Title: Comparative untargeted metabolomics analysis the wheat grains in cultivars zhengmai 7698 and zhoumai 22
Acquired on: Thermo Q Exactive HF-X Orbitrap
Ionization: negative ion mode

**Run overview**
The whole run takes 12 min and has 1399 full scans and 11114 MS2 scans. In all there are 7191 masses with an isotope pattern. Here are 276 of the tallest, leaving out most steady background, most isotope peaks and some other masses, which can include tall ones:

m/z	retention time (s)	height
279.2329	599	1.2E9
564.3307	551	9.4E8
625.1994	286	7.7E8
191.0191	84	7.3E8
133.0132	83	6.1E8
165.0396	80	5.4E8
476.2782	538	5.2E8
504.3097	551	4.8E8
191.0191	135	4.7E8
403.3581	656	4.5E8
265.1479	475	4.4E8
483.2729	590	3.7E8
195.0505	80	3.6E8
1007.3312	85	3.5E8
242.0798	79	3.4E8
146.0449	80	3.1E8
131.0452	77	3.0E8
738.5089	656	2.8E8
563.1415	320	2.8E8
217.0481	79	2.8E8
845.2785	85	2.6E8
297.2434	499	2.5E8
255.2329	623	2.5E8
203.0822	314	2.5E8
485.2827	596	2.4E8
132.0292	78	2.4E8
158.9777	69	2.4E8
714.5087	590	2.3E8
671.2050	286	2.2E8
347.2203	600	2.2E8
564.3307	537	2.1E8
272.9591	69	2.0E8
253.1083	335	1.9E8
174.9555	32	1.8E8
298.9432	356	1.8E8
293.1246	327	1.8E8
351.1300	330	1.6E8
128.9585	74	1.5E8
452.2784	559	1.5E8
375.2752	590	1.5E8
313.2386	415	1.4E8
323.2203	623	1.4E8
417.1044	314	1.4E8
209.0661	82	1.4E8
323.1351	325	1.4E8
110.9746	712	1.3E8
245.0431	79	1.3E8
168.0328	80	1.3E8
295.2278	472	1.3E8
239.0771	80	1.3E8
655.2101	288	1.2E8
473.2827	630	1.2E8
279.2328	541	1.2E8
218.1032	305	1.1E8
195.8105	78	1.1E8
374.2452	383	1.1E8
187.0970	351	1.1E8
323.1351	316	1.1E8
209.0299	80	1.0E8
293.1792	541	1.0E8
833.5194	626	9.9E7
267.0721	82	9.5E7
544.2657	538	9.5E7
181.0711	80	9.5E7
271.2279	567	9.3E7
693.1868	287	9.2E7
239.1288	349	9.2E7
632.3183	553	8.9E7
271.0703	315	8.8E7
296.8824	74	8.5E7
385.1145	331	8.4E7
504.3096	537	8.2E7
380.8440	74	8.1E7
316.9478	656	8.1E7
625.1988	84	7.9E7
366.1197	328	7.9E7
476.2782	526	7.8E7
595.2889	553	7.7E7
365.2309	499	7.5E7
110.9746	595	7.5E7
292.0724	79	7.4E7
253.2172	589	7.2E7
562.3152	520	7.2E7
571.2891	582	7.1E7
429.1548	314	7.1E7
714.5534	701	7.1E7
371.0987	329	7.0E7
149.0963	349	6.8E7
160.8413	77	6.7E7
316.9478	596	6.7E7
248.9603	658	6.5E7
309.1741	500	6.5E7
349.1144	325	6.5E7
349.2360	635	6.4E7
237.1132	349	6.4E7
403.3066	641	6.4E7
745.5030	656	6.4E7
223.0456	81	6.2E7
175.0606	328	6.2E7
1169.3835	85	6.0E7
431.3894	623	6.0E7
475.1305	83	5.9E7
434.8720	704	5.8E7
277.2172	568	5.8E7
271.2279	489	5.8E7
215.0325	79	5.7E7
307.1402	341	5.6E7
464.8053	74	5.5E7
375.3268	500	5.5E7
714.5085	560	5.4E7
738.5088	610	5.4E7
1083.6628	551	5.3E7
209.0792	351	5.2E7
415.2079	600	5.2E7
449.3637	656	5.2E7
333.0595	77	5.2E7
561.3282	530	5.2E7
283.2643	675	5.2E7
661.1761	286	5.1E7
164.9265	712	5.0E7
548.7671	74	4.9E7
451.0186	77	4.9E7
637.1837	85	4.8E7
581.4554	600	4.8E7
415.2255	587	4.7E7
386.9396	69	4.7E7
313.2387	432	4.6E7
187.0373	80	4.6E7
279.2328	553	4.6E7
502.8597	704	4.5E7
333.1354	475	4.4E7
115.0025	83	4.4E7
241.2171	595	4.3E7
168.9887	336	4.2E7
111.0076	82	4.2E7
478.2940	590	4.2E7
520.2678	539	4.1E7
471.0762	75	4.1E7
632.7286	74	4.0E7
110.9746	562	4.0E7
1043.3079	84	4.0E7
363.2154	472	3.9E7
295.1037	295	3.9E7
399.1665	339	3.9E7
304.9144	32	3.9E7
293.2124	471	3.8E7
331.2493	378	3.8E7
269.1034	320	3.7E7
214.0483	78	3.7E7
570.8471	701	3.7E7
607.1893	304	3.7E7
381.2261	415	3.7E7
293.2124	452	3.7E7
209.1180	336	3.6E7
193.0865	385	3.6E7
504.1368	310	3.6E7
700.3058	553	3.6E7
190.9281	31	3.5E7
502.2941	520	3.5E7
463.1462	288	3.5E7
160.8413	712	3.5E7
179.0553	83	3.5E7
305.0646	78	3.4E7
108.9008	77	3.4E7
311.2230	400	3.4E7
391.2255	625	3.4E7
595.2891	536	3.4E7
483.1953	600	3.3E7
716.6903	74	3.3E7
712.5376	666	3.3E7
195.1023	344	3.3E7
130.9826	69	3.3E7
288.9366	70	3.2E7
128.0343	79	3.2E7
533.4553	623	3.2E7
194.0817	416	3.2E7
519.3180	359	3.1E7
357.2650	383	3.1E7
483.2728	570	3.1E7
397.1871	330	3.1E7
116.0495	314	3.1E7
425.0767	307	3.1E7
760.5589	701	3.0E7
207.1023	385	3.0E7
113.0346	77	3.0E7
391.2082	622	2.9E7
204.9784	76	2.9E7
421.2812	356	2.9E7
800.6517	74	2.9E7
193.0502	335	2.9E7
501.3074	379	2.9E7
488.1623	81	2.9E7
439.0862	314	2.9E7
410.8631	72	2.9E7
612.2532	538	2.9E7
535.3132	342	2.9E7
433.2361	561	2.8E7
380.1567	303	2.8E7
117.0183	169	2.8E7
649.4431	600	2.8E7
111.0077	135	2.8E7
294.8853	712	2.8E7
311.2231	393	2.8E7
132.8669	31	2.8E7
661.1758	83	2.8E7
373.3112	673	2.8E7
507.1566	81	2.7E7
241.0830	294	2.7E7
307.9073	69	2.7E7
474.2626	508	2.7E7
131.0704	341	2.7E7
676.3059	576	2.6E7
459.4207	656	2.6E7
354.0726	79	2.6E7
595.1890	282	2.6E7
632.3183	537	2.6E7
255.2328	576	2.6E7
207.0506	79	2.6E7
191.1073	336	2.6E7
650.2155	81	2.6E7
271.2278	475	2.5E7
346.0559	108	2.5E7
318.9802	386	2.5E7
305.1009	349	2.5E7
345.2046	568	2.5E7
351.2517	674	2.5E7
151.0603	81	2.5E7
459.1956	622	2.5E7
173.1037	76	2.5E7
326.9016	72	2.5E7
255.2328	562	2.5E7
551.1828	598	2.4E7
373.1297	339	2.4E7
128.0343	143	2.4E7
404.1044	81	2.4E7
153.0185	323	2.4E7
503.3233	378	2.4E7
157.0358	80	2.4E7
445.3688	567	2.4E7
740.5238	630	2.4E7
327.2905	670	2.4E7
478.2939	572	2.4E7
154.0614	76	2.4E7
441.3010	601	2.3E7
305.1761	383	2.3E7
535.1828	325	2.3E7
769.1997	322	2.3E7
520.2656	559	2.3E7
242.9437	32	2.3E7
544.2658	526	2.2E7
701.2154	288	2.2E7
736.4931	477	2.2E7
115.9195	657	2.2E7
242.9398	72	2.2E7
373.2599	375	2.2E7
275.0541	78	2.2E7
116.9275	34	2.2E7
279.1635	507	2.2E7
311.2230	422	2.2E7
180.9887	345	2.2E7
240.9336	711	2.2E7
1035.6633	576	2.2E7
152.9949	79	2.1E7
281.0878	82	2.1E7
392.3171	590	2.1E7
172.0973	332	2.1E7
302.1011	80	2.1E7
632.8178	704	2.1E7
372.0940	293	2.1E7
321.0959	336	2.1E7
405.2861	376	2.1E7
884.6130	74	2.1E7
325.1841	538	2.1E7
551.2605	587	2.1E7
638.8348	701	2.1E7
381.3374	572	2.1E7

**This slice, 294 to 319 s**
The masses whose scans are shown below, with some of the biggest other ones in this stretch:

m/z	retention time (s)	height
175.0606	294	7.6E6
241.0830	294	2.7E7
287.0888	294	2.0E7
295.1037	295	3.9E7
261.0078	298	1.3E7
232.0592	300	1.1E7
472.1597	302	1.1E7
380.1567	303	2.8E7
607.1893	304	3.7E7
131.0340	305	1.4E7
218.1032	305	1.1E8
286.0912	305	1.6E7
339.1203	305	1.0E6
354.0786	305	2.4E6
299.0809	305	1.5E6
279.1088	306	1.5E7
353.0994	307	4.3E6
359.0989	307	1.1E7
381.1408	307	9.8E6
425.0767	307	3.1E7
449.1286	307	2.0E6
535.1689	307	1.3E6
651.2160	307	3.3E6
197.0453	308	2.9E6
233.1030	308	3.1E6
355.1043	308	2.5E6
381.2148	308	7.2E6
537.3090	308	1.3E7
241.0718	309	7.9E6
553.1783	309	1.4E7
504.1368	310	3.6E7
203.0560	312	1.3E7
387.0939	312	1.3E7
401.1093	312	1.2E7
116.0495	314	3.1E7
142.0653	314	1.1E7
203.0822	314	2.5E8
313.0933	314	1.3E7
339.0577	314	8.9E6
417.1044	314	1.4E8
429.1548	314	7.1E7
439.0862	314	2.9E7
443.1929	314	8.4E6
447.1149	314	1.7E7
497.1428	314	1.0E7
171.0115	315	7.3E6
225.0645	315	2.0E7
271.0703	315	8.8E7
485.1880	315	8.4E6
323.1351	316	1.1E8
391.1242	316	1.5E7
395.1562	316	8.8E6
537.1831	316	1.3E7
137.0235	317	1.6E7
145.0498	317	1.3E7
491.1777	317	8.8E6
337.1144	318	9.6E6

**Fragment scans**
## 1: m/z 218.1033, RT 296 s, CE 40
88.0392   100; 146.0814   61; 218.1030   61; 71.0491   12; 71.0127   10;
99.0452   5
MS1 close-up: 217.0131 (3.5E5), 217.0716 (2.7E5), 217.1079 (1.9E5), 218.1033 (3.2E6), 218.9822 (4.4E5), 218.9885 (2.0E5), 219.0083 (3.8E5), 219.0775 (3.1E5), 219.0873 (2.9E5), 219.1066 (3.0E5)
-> C9H17NO5, seen as [M-H]-. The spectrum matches pantothenic acid, C(=O)(O)CCNC(=O)C(O)C(C)(C)CO (MSI level 2). Compound class: Organic oxygen compounds / Organooxygen compounds.
Annotated peaks:
71.0127: C3H3O2-
71.0491: C4H7O- (piece *C(C)(C)CO)
88.0392: C3H6NO2-
99.0452: C5H7O2-
146.0814: C6H12NO3- (piece *NC(=O)C(O)C(C)(C)CO)
218.1030: precursor

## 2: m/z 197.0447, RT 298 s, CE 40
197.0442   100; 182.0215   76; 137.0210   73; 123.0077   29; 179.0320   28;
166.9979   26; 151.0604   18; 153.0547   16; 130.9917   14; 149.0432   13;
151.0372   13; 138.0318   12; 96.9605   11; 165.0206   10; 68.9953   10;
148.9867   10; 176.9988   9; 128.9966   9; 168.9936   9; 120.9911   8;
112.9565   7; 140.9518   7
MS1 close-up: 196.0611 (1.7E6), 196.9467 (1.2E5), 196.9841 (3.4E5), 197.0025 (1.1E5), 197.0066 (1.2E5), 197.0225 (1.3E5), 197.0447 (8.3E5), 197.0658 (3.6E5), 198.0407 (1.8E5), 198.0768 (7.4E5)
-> Ion formula probably C9H9O5-. The spectrum may be mixed.

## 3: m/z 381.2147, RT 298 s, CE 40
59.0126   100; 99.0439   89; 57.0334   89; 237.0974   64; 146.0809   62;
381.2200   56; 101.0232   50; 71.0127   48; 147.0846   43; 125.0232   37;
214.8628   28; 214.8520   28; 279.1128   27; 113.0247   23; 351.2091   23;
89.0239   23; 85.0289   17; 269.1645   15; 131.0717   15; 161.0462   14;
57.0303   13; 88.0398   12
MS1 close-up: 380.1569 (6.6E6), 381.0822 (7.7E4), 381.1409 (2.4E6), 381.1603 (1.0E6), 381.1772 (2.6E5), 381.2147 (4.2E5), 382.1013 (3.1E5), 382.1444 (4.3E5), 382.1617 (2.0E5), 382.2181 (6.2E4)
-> Ranked ion formulas (unconfirmed): C18H29N4O5-, score 0.43. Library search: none. The spectrum may be mixed.

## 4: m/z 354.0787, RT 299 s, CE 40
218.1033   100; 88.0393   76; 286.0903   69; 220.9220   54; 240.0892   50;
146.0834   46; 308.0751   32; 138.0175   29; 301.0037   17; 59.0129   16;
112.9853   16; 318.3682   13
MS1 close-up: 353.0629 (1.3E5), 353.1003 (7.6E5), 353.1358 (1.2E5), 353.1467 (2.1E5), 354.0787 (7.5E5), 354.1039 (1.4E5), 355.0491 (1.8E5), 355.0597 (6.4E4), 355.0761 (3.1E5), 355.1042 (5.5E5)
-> Formula: undetermined. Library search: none.

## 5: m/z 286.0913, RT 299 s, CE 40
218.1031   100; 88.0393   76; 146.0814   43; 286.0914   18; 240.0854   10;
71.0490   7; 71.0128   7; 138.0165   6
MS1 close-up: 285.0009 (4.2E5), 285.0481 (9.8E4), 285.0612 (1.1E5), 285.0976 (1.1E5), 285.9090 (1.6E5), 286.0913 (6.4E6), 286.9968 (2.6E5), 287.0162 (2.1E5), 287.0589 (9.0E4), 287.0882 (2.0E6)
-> Appears at about the same time as scan 1, and together they fit one molecule, C9H17NO5, as [M-H]- there and [M-H+HCOONa]- here. So this ion is probably C10H17NNaO7-.
Annotated peaks:
71.0128: C3H3O2-
71.0490: C4H7O-
88.0393: C3H6NO2-
138.0165: C4H5NNaO3-
146.0814: C6H12NO3-
286.0914: precursor

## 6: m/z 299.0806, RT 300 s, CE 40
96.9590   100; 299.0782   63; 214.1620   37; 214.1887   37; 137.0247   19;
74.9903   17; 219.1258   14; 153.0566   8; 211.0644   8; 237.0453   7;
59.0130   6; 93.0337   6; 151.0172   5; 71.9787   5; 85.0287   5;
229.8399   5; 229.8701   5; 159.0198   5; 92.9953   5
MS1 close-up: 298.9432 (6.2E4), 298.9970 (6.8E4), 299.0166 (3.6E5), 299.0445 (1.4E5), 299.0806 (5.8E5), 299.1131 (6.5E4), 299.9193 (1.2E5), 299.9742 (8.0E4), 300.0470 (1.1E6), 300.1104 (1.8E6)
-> Ion formula probably C10H19O8S-. The spectrum may be mixed.
Annotated peaks:
59.0130: C2H3O2-
74.9903: C2H3OS-
85.0287: C4H5O2-
93.0337: C6H5O-
96.9590: HO4S-
299.0782: precursor

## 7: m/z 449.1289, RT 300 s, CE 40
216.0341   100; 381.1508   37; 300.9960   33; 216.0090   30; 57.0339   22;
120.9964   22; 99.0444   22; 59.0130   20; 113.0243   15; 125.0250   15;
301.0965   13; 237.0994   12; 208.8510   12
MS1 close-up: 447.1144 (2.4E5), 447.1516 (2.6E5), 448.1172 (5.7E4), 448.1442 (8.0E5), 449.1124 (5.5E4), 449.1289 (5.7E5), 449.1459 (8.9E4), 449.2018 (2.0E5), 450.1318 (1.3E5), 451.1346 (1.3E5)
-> Ion formula probably C18H25O13-. Another ion of the same compound would help confirm this.

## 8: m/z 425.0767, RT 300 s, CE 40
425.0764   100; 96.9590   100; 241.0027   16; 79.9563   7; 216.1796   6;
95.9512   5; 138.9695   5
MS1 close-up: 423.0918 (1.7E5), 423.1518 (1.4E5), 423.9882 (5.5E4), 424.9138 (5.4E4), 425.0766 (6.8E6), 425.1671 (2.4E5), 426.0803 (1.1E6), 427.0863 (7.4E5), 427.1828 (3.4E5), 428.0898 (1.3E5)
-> Ranked ion formulas (unconfirmed): C16H17N4O8S-, score 0.36. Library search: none.

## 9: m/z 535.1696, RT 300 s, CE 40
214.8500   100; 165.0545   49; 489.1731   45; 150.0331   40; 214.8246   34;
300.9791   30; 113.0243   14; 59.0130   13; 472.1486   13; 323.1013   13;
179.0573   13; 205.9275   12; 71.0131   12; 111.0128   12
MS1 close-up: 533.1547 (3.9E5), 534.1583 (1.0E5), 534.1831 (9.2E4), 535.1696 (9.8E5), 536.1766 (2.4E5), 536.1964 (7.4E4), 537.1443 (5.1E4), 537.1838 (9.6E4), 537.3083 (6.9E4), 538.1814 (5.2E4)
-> The ion is C22H31O15-. A better scan would help confirm this. Some main peaks are unassigned, so the spectrum may be mixed.

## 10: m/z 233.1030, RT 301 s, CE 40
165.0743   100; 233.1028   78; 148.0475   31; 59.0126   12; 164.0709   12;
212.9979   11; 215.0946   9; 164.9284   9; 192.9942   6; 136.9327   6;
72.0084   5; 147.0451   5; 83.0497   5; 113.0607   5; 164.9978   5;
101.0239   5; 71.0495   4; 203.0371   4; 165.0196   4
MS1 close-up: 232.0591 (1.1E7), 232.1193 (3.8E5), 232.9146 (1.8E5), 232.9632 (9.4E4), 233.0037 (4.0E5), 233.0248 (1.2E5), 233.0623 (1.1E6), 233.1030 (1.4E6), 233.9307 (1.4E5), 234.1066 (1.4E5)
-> Formula: undetermined. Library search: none. The spectrum may be mixed.

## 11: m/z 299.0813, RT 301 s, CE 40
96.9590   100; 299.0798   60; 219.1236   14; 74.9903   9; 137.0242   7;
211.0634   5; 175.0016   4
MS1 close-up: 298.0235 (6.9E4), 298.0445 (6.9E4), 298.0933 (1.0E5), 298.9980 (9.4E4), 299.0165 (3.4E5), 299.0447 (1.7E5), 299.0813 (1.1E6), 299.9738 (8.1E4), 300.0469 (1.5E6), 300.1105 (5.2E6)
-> Ion formula probably C10H19O8S-.
Annotated peaks:
74.9903: C2H3OS-
96.9590: HO4S-
137.0242: C7H5O3-
211.0634: C7H15O5S- (C3H4O3 lost)
299.0798: precursor

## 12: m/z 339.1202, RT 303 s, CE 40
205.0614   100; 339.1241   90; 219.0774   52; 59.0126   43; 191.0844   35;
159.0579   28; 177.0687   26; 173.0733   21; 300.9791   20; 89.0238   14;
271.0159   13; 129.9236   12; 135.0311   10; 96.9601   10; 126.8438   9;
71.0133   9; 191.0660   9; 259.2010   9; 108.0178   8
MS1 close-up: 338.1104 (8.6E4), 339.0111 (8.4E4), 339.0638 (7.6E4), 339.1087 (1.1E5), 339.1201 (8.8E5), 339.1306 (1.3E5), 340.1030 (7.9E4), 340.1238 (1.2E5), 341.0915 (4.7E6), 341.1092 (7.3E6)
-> Ion formula probably C13H21O10-. What was isolated is the M+2 isotope of that ion.

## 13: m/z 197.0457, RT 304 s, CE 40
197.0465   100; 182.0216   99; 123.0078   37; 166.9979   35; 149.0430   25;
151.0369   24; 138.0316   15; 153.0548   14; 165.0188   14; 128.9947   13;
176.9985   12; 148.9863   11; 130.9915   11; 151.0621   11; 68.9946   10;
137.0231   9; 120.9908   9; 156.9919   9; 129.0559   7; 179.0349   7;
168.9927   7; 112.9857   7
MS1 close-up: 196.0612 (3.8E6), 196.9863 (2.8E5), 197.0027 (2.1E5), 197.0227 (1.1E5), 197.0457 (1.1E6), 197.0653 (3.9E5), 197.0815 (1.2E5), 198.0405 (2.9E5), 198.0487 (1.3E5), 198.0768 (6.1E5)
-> Ranked ion formulas (unconfirmed): C9H9O5-, score 0.94. If C9H9O5-: fragment formulas: 165.0188 C8H5O4-, 153.0548 C8H9O3-, 137.0231 C7H5O3-. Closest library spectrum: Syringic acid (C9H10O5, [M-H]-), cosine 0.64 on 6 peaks; too weak to name it. The spectrum may be mixed.

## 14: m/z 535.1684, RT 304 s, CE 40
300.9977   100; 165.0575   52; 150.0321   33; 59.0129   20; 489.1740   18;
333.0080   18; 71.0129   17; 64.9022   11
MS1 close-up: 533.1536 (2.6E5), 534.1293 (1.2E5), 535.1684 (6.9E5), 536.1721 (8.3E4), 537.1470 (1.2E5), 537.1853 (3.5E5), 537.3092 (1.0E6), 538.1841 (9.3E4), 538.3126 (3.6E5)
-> Ion formula probably C22H31O15-. A better scan would help confirm this. Some main peaks are unassigned, so the spectrum may be mixed.

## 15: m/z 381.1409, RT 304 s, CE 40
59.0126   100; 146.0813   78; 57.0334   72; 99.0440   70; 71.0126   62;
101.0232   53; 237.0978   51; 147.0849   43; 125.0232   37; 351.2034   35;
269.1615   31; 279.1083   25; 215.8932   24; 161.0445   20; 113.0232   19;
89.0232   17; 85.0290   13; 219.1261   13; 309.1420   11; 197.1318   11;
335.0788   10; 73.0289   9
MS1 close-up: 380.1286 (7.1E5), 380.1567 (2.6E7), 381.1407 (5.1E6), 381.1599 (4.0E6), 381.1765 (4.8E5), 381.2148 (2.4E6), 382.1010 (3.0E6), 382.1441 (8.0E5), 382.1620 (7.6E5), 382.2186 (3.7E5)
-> The ion is C15H25O11-.
Annotated peaks:
57.0334: C3H5O-
59.0126: C2H3O2-
71.0126: C3H3O2-
73.0289: C3H5O2-
85.0290: C4H5O2-
89.0232: C3H5O3-
99.0440: C5H7O2-
101.0232: C4H5O3-
113.0232: C5H5O3-
125.0232: C6H5O3-
161.0445: C6H9O5-

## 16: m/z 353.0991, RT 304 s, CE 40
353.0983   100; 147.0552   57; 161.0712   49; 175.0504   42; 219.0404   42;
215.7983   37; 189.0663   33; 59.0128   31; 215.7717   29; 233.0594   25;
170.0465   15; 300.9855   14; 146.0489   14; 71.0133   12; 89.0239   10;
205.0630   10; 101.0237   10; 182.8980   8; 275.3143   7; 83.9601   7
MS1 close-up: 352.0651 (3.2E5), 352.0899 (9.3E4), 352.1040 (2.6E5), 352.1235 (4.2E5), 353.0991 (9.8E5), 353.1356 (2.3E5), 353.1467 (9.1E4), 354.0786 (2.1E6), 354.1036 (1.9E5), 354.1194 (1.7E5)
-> The ion is C15H17N2O8-. Likely class: Diazanaphthalenes.
Annotated peaks:
59.0128: C2H3O2-
71.0133: C3H3O2-
89.0239: C3H5O3-
101.0237: C4H5O3-
147.0552: C8H7N2O-
161.0712: C9H9N2O-
170.0465: C10H6N2O-•
175.0504: C9H7N2O2-
189.0663: C10H9N2O2-
219.0404: C10H7N2O4-
353.0983: precursor

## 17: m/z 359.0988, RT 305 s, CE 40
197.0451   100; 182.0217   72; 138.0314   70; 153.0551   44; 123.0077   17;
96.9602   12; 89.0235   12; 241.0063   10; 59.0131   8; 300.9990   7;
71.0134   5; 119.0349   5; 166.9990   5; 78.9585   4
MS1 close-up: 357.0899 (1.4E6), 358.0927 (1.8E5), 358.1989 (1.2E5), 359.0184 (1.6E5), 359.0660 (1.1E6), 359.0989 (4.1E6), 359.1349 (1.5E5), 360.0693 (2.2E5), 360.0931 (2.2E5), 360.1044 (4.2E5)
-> The ion is C15H19O10-. A better scan would help confirm this.

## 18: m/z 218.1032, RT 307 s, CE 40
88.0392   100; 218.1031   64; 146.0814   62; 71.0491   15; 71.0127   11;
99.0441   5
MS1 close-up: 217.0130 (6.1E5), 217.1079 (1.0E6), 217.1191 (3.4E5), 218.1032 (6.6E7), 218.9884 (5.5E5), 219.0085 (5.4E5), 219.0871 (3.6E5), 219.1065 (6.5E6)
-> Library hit: pantothenic acid; C9H17NO5; [M-H]-; CC(C)(CO)C(O)C(=O)NCCC(=O)O.
Annotated peaks:
71.0127: C3H3O2-
71.0491: C4H7O- (piece *C(C)(C)CO)
88.0392: C3H6NO2-
99.0441: C5H7O2-
146.0814: C6H12NO3- (piece *NC(=O)C(O)C(C)(C)CO)
218.1031: precursor

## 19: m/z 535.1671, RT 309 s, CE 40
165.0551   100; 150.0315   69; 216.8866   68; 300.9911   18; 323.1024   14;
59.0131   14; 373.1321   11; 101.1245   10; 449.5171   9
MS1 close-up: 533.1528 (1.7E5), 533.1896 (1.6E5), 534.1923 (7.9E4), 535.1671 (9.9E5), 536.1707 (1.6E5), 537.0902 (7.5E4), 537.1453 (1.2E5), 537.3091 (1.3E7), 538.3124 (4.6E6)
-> The ion is C22H31O15-. Likely class: Organooxygen compounds.
Annotated peaks:
59.0131: C2H3O2-
150.0315: C8H6O3-•
165.0551: C9H9O3-
373.1321: C13H25O12-

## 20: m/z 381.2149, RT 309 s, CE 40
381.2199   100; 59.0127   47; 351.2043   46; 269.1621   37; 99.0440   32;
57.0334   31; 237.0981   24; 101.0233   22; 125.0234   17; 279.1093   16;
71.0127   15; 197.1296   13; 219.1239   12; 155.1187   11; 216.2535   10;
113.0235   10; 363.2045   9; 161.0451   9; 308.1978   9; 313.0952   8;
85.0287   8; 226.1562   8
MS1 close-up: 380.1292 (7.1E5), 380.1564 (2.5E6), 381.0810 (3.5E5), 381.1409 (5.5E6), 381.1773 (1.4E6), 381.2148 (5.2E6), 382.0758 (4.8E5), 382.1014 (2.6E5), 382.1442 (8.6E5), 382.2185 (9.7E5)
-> Formula: undetermined. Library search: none. The spectrum may be mixed.

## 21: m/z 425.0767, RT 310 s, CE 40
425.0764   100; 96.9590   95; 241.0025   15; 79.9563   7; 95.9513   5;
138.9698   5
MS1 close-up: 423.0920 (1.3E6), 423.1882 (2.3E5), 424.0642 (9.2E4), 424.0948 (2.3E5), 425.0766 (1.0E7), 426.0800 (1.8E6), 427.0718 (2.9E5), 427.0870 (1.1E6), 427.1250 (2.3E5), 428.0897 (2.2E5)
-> Ranked ion formulas (unconfirmed): C16H17N4O8S-, score 0.55. The first would be C16H18N4O8S as [M-H]-. If C16H17N4O8S-: fragments: 241.0025 C7H5N4O4S-, 138.9698 C2H3O5S-, 96.9590 HO4S-. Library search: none.

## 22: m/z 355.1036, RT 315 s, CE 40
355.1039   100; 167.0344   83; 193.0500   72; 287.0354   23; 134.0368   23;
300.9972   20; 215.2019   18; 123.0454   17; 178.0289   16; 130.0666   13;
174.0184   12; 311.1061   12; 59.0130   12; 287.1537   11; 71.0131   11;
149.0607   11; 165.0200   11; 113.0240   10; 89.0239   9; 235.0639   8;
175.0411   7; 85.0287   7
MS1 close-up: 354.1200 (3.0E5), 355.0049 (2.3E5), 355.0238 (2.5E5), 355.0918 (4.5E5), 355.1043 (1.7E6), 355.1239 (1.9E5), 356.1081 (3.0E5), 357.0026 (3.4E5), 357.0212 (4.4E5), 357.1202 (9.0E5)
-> Losses from the precursor: C6H10O5 to 193.0500. Formula: undetermined. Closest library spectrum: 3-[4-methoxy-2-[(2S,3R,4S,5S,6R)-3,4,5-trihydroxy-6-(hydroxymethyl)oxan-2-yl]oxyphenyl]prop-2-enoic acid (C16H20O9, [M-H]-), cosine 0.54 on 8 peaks; too weak to name it.

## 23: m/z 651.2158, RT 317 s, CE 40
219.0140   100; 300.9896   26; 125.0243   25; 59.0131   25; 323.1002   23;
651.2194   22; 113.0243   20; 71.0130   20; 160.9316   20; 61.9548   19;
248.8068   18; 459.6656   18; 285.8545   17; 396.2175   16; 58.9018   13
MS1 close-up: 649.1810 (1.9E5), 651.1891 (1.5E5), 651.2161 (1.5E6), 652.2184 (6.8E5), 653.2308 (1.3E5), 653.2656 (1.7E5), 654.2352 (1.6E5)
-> Formula: undetermined. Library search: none.

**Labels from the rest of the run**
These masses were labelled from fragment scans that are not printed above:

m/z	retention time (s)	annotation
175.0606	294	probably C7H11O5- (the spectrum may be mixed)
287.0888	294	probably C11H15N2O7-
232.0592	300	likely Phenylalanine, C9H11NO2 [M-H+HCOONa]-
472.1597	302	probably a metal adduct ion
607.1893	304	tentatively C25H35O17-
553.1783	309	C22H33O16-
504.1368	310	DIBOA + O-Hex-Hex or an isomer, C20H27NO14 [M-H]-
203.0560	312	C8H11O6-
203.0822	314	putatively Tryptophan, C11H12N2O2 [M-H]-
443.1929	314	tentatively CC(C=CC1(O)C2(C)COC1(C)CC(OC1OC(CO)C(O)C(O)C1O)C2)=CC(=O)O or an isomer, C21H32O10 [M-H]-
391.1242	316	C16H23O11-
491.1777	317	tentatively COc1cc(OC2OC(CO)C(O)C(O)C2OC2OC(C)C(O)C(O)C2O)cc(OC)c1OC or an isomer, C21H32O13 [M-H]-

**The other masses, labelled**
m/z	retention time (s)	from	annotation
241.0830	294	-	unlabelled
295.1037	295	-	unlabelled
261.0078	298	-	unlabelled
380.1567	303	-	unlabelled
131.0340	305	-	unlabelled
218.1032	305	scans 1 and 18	putatively pantothenic acid, C9H17NO5 [M-H]-
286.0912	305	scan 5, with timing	probably [M-H+HCOONa]- of the molecule that gives 218.1032 (putatively pantothenic acid)
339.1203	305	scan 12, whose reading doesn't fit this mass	unlabelled
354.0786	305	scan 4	unlabelled
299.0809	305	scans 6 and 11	tentatively C10H19O8S- (the spectrum may be mixed)
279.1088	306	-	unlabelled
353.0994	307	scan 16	C15H17N2O8-
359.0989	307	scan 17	probably C15H19O10-
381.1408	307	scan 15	C15H25O11-
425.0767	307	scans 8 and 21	unlabelled
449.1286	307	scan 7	tentatively C18H25O13-
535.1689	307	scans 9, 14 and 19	probably C22H31O15- (the spectrum may be mixed)
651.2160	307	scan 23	unlabelled
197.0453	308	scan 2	tentatively C9H9O5- (the spectrum may be mixed)
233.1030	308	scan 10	unlabelled
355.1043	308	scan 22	unlabelled
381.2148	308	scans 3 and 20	unlabelled
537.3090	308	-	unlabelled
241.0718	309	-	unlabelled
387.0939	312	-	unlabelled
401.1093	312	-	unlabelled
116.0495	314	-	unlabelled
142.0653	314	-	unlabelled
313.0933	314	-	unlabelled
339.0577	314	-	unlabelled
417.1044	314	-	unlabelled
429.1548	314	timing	probably [2M+Na-2H]- of the molecule that gives 203.0822 (putatively Tryptophan)
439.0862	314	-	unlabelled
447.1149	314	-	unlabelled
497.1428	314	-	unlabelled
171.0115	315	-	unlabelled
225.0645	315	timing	probably [M+Na-2H]- of the molecule that gives 203.0822 (putatively Tryptophan)
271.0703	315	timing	probably [M-H+HCOONa]- of the molecule that gives 203.0822 (putatively Tryptophan)
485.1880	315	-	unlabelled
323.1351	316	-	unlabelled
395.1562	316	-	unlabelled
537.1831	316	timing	probably [M+HCOO]- of the molecule that gives 491.1777 (C21H32O13)
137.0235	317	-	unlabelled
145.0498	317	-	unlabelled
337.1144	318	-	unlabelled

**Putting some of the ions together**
- At 305 s, 2 masses probably come from one molecule, putatively pantothenic acid (C9H17NO5): 218.1032 [M-H]- and 286.0912 [M-H+HCOONa]-.
- At 314 s, 4 masses probably come from one molecule, putatively Tryptophan (C11H12N2O2): 203.0822 [M-H]-, 225.0645 [M+Na-2H]-, 271.0703 [M-H+HCOONa]- and 429.1548 [2M+Na-2H]-.
- At 317 s, 2 masses probably come from one molecule, tentatively COc1cc(OC2OC(CO)C(O)C(O)C2OC2OC(C)C(O)C(O)C2O)cc(OC)c1OC or an isomer (C21H32O13): 491.1777 [M-H]- and 537.1831 [M+HCOO]-.